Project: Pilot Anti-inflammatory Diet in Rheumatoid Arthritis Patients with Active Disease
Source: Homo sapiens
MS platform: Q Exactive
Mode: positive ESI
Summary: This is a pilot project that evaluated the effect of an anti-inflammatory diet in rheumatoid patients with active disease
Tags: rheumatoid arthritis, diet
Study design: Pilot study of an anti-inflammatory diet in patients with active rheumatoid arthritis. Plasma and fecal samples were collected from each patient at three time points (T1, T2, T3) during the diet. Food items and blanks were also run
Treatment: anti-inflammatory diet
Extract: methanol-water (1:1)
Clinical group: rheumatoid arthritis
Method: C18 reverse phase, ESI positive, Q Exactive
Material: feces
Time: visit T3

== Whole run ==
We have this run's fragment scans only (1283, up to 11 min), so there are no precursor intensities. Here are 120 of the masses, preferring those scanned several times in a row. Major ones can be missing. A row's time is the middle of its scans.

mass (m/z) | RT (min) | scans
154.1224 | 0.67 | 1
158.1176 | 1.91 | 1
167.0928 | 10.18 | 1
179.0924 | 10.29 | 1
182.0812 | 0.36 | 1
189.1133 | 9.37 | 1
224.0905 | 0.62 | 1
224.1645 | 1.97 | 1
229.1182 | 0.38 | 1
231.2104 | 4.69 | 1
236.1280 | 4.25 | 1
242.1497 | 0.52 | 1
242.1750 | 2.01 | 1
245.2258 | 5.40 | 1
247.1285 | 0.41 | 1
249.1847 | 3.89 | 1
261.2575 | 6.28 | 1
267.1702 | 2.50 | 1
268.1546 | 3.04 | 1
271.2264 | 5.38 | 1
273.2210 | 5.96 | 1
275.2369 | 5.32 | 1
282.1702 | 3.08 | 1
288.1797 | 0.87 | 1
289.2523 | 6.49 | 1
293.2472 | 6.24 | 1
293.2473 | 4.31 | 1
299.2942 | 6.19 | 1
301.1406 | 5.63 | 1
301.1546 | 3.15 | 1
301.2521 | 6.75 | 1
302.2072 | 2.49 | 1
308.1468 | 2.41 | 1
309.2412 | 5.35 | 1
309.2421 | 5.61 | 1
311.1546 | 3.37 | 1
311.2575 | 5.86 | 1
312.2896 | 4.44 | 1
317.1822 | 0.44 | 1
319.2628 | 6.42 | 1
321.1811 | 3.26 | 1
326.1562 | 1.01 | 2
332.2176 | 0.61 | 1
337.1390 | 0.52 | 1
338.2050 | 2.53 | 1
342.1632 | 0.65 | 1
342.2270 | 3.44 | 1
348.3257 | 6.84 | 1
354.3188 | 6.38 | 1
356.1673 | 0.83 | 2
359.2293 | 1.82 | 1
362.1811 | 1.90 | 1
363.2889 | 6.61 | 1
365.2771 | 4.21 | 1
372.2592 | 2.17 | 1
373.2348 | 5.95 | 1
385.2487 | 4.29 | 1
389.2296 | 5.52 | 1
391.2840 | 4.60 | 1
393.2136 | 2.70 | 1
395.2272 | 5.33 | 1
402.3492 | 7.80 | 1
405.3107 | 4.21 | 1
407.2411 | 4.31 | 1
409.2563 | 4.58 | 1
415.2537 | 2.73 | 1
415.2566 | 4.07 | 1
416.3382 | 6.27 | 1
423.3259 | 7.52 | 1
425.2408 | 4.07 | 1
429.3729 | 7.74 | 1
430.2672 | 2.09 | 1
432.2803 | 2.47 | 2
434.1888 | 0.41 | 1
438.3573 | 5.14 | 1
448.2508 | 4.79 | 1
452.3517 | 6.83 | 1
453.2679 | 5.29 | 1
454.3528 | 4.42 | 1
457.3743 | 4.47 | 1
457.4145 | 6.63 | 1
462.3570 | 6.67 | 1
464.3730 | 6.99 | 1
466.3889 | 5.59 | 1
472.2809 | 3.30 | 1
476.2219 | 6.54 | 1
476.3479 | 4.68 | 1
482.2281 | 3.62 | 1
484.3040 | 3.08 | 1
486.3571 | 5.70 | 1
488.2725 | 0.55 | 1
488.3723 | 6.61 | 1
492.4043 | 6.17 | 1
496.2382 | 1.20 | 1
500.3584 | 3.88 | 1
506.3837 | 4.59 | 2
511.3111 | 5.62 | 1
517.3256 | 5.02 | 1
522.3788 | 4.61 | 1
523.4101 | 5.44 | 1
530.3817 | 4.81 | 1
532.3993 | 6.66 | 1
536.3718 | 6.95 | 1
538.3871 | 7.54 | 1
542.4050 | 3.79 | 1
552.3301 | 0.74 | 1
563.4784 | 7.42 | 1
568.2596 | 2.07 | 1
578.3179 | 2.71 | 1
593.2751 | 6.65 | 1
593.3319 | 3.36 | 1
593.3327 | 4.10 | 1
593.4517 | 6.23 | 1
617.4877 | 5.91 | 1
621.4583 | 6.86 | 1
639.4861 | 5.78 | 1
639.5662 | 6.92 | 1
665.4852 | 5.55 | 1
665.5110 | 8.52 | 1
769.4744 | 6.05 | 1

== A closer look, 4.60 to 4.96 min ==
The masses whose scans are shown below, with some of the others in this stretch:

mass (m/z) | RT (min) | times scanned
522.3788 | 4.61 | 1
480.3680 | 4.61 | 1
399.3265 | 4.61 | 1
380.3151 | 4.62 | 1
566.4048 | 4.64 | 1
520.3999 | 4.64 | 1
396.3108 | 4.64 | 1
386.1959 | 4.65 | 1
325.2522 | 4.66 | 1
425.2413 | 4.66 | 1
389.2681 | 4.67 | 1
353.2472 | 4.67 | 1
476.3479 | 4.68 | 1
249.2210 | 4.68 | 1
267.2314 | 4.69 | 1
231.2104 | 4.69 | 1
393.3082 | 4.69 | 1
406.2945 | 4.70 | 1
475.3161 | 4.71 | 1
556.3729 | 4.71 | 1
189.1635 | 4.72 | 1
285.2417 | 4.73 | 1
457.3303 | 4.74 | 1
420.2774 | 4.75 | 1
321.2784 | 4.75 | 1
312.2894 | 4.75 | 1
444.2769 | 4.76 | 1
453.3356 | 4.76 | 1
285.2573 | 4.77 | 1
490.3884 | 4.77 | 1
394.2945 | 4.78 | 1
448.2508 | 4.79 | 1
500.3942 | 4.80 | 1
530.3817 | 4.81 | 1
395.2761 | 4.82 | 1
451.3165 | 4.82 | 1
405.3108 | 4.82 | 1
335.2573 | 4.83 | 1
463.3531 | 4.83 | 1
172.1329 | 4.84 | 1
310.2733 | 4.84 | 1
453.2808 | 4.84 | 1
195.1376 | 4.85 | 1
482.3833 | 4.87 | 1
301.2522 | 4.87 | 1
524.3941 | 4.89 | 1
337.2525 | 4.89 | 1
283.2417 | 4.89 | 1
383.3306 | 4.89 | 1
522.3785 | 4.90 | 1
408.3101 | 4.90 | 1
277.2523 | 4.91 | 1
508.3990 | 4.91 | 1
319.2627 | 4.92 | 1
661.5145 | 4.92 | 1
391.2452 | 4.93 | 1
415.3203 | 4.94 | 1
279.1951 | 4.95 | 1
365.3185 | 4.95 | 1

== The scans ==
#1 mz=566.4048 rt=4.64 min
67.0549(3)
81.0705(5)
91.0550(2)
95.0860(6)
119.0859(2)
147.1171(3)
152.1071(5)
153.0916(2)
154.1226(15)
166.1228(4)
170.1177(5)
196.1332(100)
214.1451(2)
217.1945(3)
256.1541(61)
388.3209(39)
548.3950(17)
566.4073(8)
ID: Likely formula C32H55NO7 ([M+H]+, ion C32H56NO7+). (p = 0.71).
Peak assignments:
566.4073 precursor
548.3950 C32H54NO6+ (H2O lost)
388.3209 C25H42NO2+
256.1541 C13H22NO4+
196.1332 C11H18NO2+
170.1177 C9H16NO2+
166.1228 C10H16NO+
154.1226 C9H16NO+
152.1071 C9H14NO+
95.0860 C7H11+
81.0705 C6H9+

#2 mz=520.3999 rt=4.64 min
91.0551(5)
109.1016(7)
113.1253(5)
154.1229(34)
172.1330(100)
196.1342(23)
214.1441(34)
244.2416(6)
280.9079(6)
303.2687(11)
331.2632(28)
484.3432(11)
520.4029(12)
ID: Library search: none. Formula candidates: C31H54NO5+, score 0.86. Under C31H54NO5+: assigned product ions: 331.2632 C22H35O2+, 303.2687 C21H35O+, 214.1441 C11H20NO3+, 196.1342 C11H18NO2+, 172.1330 C9H18NO2+, 154.1229 C9H16NO+, 109.1016 C8H13+, 91.0551 C7H7+.

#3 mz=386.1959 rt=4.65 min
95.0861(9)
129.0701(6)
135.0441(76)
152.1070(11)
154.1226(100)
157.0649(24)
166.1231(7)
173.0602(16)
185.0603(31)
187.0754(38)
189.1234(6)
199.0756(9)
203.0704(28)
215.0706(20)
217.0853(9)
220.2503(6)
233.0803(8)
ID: Tentative composition C22H28NO5+. (p = 0.55).
Peak assignments:
233.0803 C13H13O4+
217.0853 C13H13O3+
215.0706 C13H11O3+
203.0704 C12H11O3+
199.0756 C13H11O2+
187.0754 C12H11O2+
185.0603 C12H9O2+
173.0602 C11H9O2+
166.1231 C10H16NO+
157.0649 C11H9O+
154.1226 C9H16NO+
152.1070 C9H14NO+
135.0441 C8H7O2+
129.0701 C10H9+
95.0861 C7H11+

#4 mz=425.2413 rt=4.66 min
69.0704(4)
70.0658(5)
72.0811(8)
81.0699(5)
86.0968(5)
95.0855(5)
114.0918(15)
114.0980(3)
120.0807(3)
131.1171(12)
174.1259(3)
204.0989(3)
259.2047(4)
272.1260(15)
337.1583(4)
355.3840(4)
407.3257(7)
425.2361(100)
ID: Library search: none. No formula scored well. By mass alone: 120.0807 C8H10N+, 114.0918 C6H12NO+, 95.0855 C7H11+, 86.0968 C5H12N+, 81.0699 C6H9+, 72.0811 C4H10N+, 70.0658 C4H8N+, 69.0704 C5H9+.

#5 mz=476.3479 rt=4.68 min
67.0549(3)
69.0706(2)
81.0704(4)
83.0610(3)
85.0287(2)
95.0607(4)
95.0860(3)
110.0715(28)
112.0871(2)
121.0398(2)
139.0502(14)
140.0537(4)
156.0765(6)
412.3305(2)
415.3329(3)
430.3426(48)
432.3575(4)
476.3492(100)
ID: Composition C27H46N3O4+; not identified further. (p = 0.99).
Peak assignments:
476.3492 precursor
432.3575 C26H46N3O2+ (CO2 lost)
430.3426 C26H44N3O2+ (CH2O2 lost)
415.3329 C26H43N2O2+ (CH3NO2 lost)
156.0765 C6H10N3O2+
139.0502 C6H7N2O2+
121.0398 C6H5N2O+
112.0871 C5H10N3+
110.0715 C5H8N3+
95.0860 C7H11+
95.0607 C5H7N2+
85.0287 C4H5O2+
83.0610 C4H7N2+
81.0704 C6H9+
69.0706 C5H9+
67.0549 C5H7+

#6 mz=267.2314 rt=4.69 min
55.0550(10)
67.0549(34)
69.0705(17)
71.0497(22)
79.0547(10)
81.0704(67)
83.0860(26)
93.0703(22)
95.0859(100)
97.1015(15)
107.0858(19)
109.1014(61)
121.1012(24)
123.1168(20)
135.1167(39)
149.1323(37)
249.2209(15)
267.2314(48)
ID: Composition C17H31O2+; not identified further. (p = 0.99).
Peak assignments:
267.2314 precursor
249.2209 C17H29O+ (H2O lost)
149.1323 C11H17+
135.1167 C10H15+
123.1168 C9H15+
121.1012 C9H13+
109.1014 C8H13+
107.0858 C8H11+
97.1015 C7H13+
95.0859 C7H11+
93.0703 C7H9+
83.0860 C6H11+
81.0704 C6H9+
79.0547 C6H7+
71.0497 C4H7O+
69.0705 C5H9+
67.0549 C5H7+
55.0550 C4H7+

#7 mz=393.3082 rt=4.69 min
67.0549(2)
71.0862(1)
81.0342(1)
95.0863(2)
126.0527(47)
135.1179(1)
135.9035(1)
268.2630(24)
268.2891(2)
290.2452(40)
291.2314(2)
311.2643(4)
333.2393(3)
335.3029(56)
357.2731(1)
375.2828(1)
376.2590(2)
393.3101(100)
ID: Likely Myristamidopropyl betaine, CCCCCCCCCCCCCC(=O)NCCC[N+](C)(C)CC(=O)[O-] or a close isomer (C21H42N2O3, [M+Na]+). (p = 0.73). Likely class: Carboxylic acids and derivatives.
Peak assignments:
393.3101 precursor
335.3029 C19H40N2NaO+ (C2H2O2 lost)
333.2393 C19H34NaO3+ (C2H8N2 lost)
290.2452 C17H33NNaO+
268.2630 C17H34NO+
126.0527 C4H9NNaO2+

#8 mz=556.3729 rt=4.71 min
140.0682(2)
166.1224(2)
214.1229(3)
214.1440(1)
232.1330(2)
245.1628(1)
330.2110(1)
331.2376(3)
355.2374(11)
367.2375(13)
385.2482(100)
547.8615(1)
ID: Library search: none. Formula candidates: C28H56NNaO6P+, score 0.59. Top candidate: [M+Na]+ of C28H56NO6P. Under C28H56NNaO6P+: peaks explained: 385.2482 C19H39NaO4P+, 367.2375 C19H37NaO3P+, 355.2374 C18H37NaO3P+.

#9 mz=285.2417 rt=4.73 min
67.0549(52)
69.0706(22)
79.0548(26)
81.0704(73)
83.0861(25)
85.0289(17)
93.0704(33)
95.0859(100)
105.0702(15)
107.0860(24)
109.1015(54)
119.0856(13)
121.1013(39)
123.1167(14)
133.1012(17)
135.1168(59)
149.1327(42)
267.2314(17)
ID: Level 3: related to FA 18:2;O, with -C (-12.0000 Da). That gives C17H32O3 ([M+H]+). The link is tentative.
Peak assignments:
267.2314 C17H31O2+ (H2O lost)
149.1327 C11H17+
135.1168 C10H15+
133.1012 C10H13+
123.1167 C9H15+
121.1013 C9H13+
119.0856 C9H11+
109.1015 C8H13+
107.0860 C8H11+
105.0702 C8H9+
95.0859 C7H11+
93.0704 C7H9+
83.0861 C6H11+
81.0704 C6H9+
79.0548 C6H7+
69.0706 C5H9+
67.0549 C5H7+

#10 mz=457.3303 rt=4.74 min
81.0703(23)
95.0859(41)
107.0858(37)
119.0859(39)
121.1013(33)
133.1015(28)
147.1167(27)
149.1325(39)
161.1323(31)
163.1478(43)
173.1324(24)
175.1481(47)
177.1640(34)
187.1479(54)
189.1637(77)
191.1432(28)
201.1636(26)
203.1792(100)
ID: Composition C29H45O4+; not identified further. (p = 1.00).
Peak assignments:
203.1792 C15H23+
201.1636 C15H21+
191.1432 C13H19O+
189.1637 C14H21+
187.1479 C14H19+
177.1640 C13H21+
175.1481 C13H19+
173.1324 C13H17+
163.1478 C12H19+
161.1323 C12H17+
149.1325 C11H17+
147.1167 C11H15+
133.1015 C10H13+
121.1013 C9H13+
119.0859 C9H11+
107.0858 C8H11+
95.0859 C7H11+
81.0703 C6H9+

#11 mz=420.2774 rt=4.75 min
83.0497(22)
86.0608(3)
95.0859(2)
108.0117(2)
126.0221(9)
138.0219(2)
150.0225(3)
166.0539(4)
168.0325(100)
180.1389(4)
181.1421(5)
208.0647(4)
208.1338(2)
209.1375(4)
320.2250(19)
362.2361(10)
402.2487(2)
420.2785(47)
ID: Composition C21H42NO5S+; not identified further. (p = 0.92).
Peak assignments:
420.2785 precursor
362.2361 C18H36NO4S+ (C3H6O lost)
320.2250 C16H34NO3S+
168.0325 C4H10NO4S+
126.0221 C2H8NO3S+
83.0497 C5H7O+

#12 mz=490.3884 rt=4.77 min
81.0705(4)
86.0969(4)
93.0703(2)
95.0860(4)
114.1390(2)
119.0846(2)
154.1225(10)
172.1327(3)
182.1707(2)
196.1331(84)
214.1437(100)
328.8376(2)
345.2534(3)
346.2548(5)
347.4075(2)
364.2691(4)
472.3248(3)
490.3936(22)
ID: Composition C30H52NO4+; not identified further. (p = 0.93).
Peak assignments:
490.3936 precursor
214.1437 C11H20NO3+
196.1331 C11H18NO2+
154.1225 C9H16NO+

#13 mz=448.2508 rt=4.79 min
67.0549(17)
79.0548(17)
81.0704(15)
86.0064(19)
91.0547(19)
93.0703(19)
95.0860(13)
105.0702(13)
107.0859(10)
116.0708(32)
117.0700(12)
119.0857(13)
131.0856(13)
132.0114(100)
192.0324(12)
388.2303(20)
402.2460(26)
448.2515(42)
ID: Formula only (level 4): C25H37NO4S, [M+H]+.
Peak assignments:
448.2515 precursor
402.2460 C24H36NO2S+ (CH2O2 lost)
388.2303 C23H34NO2S+ (C2H4O2 lost)
192.0324 C6H10NO4S+
132.0114 C4H6NO2S+
131.0856 C10H11+
119.0857 C9H11+
117.0700 C9H9+
116.0708 C5H10NO2+
107.0859 C8H11+
105.0702 C8H9+
95.0860 C7H11+
93.0703 C7H9+
91.0547 C7H7+
86.0064 C3H4NS+
81.0704 C6H9+
79.0548 C6H7+
67.0549 C5H7+

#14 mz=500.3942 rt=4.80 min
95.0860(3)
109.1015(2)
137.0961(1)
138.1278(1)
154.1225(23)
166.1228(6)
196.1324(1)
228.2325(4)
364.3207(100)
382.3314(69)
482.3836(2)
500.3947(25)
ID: Likely formula C28H53NO6 ([M+H]+, ion C28H54NO6+). (p = 0.95). Likely class: Carboxylic acids and derivatives.
Peak assignments:
500.3947 precursor
382.3314 C23H44NO3+
364.3207 C23H42NO2+
166.1228 C10H16NO+
154.1225 C9H16NO+

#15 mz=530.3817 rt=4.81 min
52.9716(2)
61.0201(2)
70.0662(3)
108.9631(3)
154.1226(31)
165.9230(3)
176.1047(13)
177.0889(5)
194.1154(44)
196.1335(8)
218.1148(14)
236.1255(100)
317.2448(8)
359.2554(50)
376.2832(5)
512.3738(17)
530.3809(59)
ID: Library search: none. Formula candidates: C30H53NNaO5+, score 0.11. By mass alone: 154.1226 C9H16NO+.

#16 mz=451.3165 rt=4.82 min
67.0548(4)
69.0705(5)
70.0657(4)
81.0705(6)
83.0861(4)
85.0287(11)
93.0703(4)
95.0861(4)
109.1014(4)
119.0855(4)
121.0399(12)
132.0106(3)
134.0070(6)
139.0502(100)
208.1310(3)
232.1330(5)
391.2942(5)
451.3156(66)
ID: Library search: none. No formula scored well. By mass alone: 139.0502 C6H7N2O2+, 85.0287 C4H5O2+, 81.0705 C6H9+.

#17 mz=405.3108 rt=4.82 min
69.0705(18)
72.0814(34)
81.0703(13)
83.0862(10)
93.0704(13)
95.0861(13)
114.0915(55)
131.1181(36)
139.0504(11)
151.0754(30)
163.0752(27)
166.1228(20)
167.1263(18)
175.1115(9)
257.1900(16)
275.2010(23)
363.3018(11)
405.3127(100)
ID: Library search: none. Formula candidates: C24H41N2O3+, score 0.81. Top candidate: [M+H]+ of C24H40N2O3. Under C24H41N2O3+: assigned ions: 363.3018 C22H39N2O2+, 275.2010 C18H27O2+, 257.1900 C18H25O+, 175.1115 C12H15O+, 166.1228 C10H16NO+, 163.0752 C10H11O2+, 151.0754 C9H11O2+, 139.0504 C6H7N2O2+, 131.1181 C6H15N2O+, 114.0915 C6H12NO+, 95.0861 C7H11+, 93.0704 C7H9+, 83.0862 C6H11+, 81.0703 C6H9+, 72.0814 C4H10N+, 69.0705 C5H9+. Neutral losses: C2H2O to 363.3018.

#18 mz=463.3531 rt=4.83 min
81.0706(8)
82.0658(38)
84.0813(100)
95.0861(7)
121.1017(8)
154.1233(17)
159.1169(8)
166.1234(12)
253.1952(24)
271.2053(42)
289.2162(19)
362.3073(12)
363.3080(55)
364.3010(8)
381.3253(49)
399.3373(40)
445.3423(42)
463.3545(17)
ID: Tentative composition C27H47N2O4+. (p = 0.77).
Peak assignments:
463.3545 precursor
445.3423 C27H45N2O3+ (H2O lost)
399.3373 C26H43N2O+ (CH2O2 + H2O lost)
364.3010 C26H38N+
289.2162 C19H29O2+
271.2053 C19H27O+
253.1952 C19H25+
166.1234 C10H16NO+
159.1169 C12H15+
154.1233 C9H16NO+
121.1017 C9H13+
95.0861 C7H11+
84.0813 C5H10N+
82.0658 C5H8N+
81.0706 C6H9+

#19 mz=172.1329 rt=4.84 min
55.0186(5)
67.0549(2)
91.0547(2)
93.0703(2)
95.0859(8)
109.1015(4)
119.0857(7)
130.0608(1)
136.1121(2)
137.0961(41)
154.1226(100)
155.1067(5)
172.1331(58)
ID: C9H17NO2, seen as [M+H]+. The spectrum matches gabapentin, C(C(=O)O)C1(CN)CCCCC1 (MSI level 2). Regioisomers cannot be ruled out by MS2. Compound class: Organic acids and derivatives / Carboxylic acids and derivatives.
Peak assignments:
172.1331 precursor
155.1067 C9H15O2+ (NH3 lost)
154.1226 C9H16NO+ (H2O lost)
137.0961 C9H13O+ (H2O + NH3 lost)
136.1121 C9H14N+ (2 H2O lost)
119.0857 C9H11+ (2 H2O + NH3 lost)
109.1015 C8H13+ (CH5NO2 lost)
95.0859 C7H11+ (C2H7NO2 lost)
93.0703 C7H9+
91.0547 C7H7+
67.0549 C5H7+
55.0186 C3H3O+

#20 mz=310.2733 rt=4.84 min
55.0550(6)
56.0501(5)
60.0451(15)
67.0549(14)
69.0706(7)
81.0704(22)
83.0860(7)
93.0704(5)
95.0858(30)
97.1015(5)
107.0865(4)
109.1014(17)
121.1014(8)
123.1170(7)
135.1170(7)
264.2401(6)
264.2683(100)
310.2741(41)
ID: Composition C19H36NO2+; not identified further. (p = 1.00).
Peak assignments:
310.2741 precursor
264.2683 C18H34N+ (CH2O2 lost)
135.1170 C10H15+
123.1170 C9H15+
121.1014 C9H13+
109.1014 C8H13+
107.0865 C8H11+
97.1015 C7H13+
95.0858 C7H11+
93.0704 C7H9+
83.0860 C6H11+
81.0704 C6H9+
69.0706 C5H9+
67.0549 C5H7+
60.0451 C2H6NO+
56.0501 C3H6N+
55.0550 C4H7+

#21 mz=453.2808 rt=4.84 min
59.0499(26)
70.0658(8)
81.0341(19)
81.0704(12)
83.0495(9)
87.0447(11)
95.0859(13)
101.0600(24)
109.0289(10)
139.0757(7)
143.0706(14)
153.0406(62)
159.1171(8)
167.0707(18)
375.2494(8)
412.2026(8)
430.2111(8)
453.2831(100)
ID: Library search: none. No formula scored well. By mass alone: 167.0707 C9H11O3+, 159.1171 C12H15+, 143.0706 C7H11O3+, 139.0757 C8H11O2+, 109.0289 C6H5O2+, 101.0600 C5H9O2+, 95.0859 C7H11+, 87.0447 C4H7O2+, 83.0495 C5H7O+, 81.0704 C6H9+, 81.0341 C5H5O+, 70.0658 C4H8N+.

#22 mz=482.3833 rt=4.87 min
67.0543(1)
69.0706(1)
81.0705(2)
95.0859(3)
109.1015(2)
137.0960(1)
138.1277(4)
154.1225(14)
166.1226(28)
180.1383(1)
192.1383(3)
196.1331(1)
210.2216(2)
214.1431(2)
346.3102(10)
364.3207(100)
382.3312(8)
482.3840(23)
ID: Tentative composition C28H52NO5+. (p = 0.80).
Peak assignments:
482.3840 precursor
382.3312 C23H44NO3+
364.3207 C23H42NO2+
346.3102 C23H40NO+
166.1226 C10H16NO+
154.1225 C9H16NO+

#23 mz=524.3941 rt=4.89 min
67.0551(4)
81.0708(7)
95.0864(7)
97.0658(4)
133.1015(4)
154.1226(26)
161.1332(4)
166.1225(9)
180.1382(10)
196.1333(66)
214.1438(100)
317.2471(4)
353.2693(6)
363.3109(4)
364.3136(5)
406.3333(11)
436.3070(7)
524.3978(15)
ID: Composition C30H54NO6+; not identified further. (p = 0.95).
Peak assignments:
524.3978 precursor
436.3070 C25H42NO5+ (C5H12O lost)
406.3333 C25H44NO3+
353.2693 C21H37O4+
214.1438 C11H20NO3+
196.1333 C11H18NO2+
180.1382 C11H18NO+
166.1225 C10H16NO+
161.1332 C12H17+
154.1226 C9H16NO+
95.0864 C7H11+
81.0708 C6H9+

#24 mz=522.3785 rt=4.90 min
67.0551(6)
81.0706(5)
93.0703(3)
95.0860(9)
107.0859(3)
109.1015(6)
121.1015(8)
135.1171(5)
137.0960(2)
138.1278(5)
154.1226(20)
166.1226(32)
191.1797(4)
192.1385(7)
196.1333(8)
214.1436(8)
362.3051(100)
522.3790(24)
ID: Composition C30H52NO6+; not identified further. (p = 0.91).
Peak assignments:
522.3790 precursor
362.3051 C23H40NO2+
214.1436 C11H20NO3+
196.1333 C11H18NO2+
192.1385 C12H18NO+
166.1226 C10H16NO+
154.1226 C9H16NO+
138.1278 C9H16N+
135.1171 C10H15+
121.1015 C9H13+
109.1015 C8H13+
95.0860 C7H11+
81.0706 C6H9+
67.0551 C5H7+

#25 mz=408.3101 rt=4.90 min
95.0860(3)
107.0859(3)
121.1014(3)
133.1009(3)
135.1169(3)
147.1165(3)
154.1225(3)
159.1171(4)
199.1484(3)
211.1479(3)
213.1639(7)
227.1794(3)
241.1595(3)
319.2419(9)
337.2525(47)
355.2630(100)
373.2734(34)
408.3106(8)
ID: Composition C24H42NO4+; not identified further. (p = 1.00). Likely class: Steroids and steroid derivatives.
Peak assignments:
408.3106 precursor
373.2734 C24H37O3+ (H2O + NH3 lost)
355.2630 C24H35O2+ (2 H2O + NH3 lost)
337.2525 C24H33O+
319.2419 C24H31+
213.1639 C16H21+
159.1171 C12H15+

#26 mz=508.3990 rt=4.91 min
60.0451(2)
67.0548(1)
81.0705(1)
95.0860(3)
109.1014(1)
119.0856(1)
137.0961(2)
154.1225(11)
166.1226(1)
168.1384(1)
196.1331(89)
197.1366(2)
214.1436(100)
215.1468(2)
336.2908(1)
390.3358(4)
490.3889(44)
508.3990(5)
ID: Tentative composition C30H54NO5+. (p = 0.60).
Peak assignments:
508.3990 precursor
490.3889 C30H52NO4+ (H2O lost)
214.1436 C11H20NO3+
196.1331 C11H18NO2+
154.1225 C9H16NO+

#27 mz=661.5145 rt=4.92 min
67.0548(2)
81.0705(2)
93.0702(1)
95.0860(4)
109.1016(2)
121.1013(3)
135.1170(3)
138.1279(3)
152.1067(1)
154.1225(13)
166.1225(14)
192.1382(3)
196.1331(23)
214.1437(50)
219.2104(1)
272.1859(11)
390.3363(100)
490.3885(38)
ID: Tentative composition C39H69N2O6+. (p = 0.53).
Peak assignments:
490.3885 C30H52NO4+
390.3363 C25H44NO2+
272.1859 C14H26NO4+
214.1437 C11H20NO3+
196.1331 C11H18NO2+
166.1225 C10H16NO+
154.1225 C9H16NO+

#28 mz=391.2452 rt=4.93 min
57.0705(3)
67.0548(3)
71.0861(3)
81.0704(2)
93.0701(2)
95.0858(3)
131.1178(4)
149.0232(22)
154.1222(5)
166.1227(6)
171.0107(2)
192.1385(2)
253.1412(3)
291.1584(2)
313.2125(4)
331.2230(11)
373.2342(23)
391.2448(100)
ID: Likely formula C21H36O5 ([M+Na]+, ion C21H36NaO5+). (p = 0.92).
Peak assignments:
391.2448 precursor
373.2342 C21H34NaO4+ (H2O lost)
253.1412 C12H22NaO4+
149.0232 C8H5O3+
95.0858 C7H11+
93.0701 C7H9+
81.0704 C6H9+
71.0861 C5H11+
67.0548 C5H7+
57.0705 C4H9+
Chance of each structure for C21H36O5 [M+Na]+:
Carboprost, CCCCCC(C)(O)C=CC1C(O)CC(O)C1CC=CCCCC(=O)O: 0.17
something else: 0.83

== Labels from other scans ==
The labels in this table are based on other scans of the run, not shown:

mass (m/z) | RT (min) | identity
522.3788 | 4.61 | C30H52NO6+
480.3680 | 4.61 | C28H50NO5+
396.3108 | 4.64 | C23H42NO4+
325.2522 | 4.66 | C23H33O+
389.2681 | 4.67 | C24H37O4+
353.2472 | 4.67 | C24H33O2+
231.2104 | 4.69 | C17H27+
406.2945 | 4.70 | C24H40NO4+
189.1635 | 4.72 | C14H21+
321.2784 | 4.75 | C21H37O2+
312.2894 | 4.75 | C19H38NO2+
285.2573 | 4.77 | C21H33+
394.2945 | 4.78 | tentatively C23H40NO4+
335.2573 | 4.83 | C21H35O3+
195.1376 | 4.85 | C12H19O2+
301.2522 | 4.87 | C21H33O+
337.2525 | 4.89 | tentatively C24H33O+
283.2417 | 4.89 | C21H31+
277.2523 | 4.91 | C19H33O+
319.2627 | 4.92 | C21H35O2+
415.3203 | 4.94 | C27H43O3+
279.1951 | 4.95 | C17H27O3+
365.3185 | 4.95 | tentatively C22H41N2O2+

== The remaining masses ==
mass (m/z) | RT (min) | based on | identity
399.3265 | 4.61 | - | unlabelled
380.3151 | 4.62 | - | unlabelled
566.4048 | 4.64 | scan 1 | probably C32H55NO7 [M+H]+
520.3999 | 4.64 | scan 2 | unlabelled
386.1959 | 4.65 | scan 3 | tentatively C22H28NO5+
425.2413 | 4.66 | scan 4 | unlabelled
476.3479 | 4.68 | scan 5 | C27H46N3O4+
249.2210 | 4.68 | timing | probably [M+H-2H2O]+ of the molecule that gives 285.2417 (C17H32O3)
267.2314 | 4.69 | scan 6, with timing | probably [M+H-H2O]+ of the molecule that gives 285.2417 (C17H32O3)
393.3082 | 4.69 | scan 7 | likely Myristamidopropyl betaine or an isomer, C21H42N2O3 [M+Na]+, usually a lab contaminant
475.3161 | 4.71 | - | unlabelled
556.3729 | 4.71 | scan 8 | unlabelled
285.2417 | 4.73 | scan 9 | probably C17H32O3 [M+H]+
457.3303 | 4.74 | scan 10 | C29H45O4+
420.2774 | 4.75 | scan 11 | C21H42NO5S+
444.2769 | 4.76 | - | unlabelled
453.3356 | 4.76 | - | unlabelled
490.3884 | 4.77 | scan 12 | C30H52NO4+
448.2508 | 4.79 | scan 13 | probably C25H37NO4S [M+H]+
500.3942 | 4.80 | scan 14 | probably C28H53NO6 [M+H]+
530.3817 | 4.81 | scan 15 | unlabelled
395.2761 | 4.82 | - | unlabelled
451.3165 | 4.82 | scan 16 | unlabelled
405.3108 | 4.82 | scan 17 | unlabelled
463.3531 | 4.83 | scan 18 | tentatively C27H47N2O4+
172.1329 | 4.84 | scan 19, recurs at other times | putatively gabapentin, C9H17NO2 [M+H]+ (perhaps background, or a peak's tail)
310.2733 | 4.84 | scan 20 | C19H36NO2+
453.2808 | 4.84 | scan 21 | unlabelled
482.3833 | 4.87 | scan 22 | tentatively C28H52NO5+
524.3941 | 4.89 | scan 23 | C30H54NO6+
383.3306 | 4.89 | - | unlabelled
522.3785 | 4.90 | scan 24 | C30H52NO6+
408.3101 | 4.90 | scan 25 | C24H42NO4+
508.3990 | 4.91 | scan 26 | tentatively C30H54NO5+
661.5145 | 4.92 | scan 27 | tentatively C39H69N2O6+
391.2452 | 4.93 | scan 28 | probably C21H36O5 [M+Na]+

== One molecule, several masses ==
- At 4.73 min, 3 masses probably come from one molecule, C17H32O3: 285.2417 [M+H]+, 267.2314 [M+H-H2O]+ and 249.2210 [M+H-2H2O]+.